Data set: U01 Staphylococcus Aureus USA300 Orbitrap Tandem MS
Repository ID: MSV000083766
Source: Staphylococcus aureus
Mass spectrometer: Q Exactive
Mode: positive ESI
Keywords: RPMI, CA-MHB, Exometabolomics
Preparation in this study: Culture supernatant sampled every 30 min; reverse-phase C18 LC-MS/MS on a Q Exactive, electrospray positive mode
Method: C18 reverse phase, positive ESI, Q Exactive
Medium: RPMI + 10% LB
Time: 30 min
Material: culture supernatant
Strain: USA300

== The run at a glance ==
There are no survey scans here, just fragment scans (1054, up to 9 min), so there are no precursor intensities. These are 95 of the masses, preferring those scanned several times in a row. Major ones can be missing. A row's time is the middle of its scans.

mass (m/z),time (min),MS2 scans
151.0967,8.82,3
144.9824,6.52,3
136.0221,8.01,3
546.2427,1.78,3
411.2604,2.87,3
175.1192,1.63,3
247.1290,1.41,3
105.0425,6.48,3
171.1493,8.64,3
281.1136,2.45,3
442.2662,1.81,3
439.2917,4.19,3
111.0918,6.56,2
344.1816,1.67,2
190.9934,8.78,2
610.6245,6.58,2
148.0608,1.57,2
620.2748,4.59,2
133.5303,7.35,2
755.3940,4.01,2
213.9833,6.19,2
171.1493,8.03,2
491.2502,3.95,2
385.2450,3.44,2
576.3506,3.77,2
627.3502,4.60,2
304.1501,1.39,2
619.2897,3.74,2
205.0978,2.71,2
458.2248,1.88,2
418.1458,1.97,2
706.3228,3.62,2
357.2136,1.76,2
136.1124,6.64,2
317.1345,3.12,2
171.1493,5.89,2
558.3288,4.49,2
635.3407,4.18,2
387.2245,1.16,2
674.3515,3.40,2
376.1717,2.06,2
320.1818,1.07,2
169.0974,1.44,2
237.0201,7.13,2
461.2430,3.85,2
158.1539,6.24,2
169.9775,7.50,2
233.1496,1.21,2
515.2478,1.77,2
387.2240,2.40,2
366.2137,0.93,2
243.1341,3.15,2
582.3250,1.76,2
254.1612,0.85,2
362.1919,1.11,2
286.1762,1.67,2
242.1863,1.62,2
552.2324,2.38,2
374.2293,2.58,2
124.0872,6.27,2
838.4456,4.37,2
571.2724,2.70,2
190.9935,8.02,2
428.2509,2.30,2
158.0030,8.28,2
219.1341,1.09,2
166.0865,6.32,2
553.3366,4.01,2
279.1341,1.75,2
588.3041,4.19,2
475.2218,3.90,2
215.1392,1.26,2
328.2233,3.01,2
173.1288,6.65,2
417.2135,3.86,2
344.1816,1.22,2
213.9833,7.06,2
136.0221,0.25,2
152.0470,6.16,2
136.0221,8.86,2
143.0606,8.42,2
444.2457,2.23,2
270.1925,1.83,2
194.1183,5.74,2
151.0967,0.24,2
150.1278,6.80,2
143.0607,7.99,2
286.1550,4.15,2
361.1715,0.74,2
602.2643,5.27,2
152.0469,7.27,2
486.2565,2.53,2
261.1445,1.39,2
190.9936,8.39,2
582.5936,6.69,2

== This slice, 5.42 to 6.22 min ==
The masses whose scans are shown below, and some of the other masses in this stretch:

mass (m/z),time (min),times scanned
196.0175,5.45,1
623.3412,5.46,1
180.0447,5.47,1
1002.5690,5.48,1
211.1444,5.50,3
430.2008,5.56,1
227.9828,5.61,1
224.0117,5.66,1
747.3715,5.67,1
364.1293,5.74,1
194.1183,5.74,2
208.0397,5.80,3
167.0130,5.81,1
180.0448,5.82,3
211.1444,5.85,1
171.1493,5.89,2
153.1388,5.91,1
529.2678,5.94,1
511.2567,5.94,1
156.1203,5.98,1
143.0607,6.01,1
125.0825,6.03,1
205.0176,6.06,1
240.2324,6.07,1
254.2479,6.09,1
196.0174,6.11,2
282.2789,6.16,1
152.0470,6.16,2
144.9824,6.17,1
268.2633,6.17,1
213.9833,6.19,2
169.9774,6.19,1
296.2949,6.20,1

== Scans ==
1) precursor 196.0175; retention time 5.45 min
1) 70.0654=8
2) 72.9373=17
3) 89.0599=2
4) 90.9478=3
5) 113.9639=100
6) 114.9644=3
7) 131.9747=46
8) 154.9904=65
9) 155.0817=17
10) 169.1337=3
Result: Reads as inorganic or metal-containing ion.

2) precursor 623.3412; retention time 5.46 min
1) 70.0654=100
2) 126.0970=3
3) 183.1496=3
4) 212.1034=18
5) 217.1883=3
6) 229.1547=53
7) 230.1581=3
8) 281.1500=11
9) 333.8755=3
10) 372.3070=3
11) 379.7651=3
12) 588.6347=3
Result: C29H47N6O9+; most likely C29H46N6O9 as [M+H]+. No structure assigned.
Annotated peaks: 70.0654: C4H8N+; 212.1034: C9H14N3O3+; 229.1547: C11H21N2O3+; 281.1500: C14H21N2O4+

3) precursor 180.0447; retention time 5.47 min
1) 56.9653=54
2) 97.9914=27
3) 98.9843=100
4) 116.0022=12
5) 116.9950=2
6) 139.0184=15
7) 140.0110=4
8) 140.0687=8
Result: Probably not a sample metabolite as such: calcium adduct ion, CaC6H10N3O+.

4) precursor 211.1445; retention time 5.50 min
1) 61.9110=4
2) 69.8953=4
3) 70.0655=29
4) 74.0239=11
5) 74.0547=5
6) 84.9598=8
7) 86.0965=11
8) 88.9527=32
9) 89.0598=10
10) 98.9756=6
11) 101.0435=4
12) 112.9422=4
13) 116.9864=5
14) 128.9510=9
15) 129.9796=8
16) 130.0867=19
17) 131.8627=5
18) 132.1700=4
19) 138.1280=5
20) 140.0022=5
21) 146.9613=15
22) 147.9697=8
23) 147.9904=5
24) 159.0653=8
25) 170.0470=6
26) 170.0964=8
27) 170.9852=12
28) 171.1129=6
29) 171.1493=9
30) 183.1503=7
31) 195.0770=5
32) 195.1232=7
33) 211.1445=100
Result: The ion is C11H19N2O2+.

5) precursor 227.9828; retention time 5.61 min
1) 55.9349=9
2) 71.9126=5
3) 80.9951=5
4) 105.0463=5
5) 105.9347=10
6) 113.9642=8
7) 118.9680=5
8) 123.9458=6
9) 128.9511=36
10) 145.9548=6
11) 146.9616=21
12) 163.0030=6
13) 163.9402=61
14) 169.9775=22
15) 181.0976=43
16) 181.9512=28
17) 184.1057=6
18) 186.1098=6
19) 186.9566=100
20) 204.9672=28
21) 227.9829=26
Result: Reads as inorganic or metal-containing ion.

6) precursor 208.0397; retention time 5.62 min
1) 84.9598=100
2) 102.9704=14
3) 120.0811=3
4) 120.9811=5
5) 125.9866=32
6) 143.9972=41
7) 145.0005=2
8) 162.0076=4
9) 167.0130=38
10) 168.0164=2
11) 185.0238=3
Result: Probably not a sample metabolite as such: calcium adduct ion, CaC7H10N3O2+.

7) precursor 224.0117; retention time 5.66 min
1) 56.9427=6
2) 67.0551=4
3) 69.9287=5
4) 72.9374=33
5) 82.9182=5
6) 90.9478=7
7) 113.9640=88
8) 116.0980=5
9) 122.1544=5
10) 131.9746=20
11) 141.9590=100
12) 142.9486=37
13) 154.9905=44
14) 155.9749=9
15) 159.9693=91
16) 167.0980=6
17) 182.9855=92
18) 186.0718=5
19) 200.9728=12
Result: Reads as inorganic or metal-containing ion.

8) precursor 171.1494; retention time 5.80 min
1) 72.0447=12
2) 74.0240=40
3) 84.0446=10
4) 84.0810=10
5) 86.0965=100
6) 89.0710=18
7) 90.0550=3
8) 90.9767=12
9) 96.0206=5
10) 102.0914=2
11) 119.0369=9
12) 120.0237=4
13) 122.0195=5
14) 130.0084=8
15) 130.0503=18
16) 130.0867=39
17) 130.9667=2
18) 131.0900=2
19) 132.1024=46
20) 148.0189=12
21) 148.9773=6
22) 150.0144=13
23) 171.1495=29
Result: Ion formula probably C9H19N2O+. Possibly formed in the source. Much of the strong signal is not assigned to this ion.

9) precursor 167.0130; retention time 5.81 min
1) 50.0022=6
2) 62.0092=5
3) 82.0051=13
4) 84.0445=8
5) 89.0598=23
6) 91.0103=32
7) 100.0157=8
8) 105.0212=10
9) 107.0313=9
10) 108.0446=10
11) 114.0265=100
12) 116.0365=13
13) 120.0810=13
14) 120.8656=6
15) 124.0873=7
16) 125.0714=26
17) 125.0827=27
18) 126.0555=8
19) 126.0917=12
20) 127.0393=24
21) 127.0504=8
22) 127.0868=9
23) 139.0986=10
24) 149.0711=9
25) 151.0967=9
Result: No confident match or formula.

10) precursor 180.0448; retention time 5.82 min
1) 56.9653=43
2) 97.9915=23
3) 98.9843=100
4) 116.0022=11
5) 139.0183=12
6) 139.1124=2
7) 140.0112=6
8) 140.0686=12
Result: Probably not a sample metabolite as such: calcium adduct ion, CaC6H10N3O+.

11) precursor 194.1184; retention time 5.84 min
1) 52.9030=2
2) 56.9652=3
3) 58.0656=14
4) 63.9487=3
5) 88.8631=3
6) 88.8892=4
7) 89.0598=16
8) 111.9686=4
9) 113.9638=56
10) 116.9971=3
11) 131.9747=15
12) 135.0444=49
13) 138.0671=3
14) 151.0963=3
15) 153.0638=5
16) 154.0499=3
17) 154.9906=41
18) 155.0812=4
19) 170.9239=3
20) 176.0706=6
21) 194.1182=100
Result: C11H16NO2+; most likely C11H15NO2 as [M+H]+. No structure assigned.

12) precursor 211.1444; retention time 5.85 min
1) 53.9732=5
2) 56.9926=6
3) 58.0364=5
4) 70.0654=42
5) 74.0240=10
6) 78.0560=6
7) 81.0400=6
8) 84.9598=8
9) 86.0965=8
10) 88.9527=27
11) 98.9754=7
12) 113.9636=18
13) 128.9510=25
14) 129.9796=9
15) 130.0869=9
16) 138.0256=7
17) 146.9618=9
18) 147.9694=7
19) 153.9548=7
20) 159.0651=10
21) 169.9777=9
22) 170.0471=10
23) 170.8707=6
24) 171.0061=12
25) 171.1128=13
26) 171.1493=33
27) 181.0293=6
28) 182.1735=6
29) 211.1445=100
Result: C11H19N2O2+; most likely C11H18N2O2 as [M+H]+. No structure assigned.

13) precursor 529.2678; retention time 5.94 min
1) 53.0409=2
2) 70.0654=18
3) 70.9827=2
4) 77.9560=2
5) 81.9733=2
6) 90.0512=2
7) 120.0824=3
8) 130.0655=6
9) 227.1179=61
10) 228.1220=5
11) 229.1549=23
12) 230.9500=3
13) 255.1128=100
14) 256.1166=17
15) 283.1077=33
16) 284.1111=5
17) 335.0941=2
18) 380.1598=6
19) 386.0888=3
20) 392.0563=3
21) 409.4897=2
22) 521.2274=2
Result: Low-mass fragments fit 130.0655 C9H8N+, 70.0654 C4H8N+.

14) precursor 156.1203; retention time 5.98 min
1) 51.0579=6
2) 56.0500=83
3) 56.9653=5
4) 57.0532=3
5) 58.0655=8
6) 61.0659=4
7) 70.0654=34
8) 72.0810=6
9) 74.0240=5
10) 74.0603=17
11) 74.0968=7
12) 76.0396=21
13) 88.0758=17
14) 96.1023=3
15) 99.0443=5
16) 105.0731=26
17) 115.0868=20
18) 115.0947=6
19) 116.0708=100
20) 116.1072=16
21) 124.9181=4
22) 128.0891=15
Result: Neutral losses: C2H4 to 128.0891.

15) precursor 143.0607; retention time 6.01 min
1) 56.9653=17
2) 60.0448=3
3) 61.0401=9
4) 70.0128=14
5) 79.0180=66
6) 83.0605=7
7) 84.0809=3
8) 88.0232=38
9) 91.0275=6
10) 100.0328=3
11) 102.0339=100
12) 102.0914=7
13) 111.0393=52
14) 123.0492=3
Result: Low-mass fragments fit 102.0339 C7H4N+.

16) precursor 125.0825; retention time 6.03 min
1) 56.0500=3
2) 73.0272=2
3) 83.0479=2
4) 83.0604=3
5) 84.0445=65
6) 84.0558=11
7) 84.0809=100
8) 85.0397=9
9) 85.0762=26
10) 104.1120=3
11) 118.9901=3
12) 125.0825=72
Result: Low-mass fragments fit 84.0809 C5H10N+, 84.0558 C3H6N3+, 84.0445 C4H6NO+.

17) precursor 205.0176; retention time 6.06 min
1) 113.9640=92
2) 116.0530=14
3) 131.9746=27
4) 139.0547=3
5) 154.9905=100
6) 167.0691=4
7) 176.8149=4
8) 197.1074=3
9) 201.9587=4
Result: Probably not a sample metabolite as such: iron adduct ion, FeC7H9N4+.

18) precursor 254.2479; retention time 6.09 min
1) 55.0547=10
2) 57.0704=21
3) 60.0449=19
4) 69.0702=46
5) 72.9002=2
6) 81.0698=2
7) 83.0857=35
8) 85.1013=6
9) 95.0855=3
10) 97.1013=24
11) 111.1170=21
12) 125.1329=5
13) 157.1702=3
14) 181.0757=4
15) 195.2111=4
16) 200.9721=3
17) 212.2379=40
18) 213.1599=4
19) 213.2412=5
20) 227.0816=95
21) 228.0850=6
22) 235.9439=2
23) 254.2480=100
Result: C16H32NO+; most likely C16H31NO as [M+H]+. No structure assigned.
Annotated peaks: 55.0547: C4H7+; 57.0704: C4H9+; 60.0449: C2H6NO+; 69.0702: C5H9+; 83.0857: C6H11+; 85.1013: C6H13+; 97.1013: C7H13+; 111.1170: C8H15+; 125.1329: C9H17+; 212.2379: C14H30N+ (C2H2O lost); 254.2480: C16H32NO+ precursor

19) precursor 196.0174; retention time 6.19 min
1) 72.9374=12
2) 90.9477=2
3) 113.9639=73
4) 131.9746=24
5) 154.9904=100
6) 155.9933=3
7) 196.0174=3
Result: Reads as inorganic or metal-containing ion.

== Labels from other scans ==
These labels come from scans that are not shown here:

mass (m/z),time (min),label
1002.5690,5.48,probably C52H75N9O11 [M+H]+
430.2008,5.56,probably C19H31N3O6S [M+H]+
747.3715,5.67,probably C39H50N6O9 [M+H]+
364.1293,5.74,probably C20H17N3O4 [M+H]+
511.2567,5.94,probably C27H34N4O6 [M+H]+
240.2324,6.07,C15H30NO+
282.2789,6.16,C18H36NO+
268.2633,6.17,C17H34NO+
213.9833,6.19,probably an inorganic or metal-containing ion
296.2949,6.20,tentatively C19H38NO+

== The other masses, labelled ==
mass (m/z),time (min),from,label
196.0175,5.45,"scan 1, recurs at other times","probably an inorganic or metal-containing ion (perhaps background, or a peak's tail)"
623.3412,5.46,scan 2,probably C29H46N6O9 [M+H]+
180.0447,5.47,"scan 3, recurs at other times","probably a calcium adduct ion (perhaps background, or a peak's tail)"
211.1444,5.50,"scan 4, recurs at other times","probably C11H19N2O2+ (perhaps background, or a peak's tail)"
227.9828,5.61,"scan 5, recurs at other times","probably an inorganic or metal-containing ion (perhaps background, or a peak's tail)"
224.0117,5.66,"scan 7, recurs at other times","probably an inorganic or metal-containing ion (perhaps background, or a peak's tail)"
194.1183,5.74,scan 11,probably C11H15NO2 [M+H]+
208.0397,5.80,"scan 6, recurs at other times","probably a calcium adduct ion (perhaps background, or a peak's tail)"
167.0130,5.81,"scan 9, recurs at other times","unlabelled (perhaps background, or a peak's tail)"
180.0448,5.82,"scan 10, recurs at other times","probably a calcium adduct ion (perhaps background, or a peak's tail)"
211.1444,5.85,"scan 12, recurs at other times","probably C11H18N2O2 [M+H]+ (perhaps background, or a peak's tail)"
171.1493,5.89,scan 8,tentatively C9H19N2O+ (the spectrum may be mixed)
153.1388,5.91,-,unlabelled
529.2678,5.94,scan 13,unlabelled
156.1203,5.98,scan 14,unlabelled
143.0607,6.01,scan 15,unlabelled
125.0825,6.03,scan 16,unlabelled
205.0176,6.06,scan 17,probably an iron adduct ion
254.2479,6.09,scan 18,probably C16H31NO [M+H]+
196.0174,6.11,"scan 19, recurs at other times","probably an inorganic or metal-containing ion (perhaps background, or a peak's tail)"
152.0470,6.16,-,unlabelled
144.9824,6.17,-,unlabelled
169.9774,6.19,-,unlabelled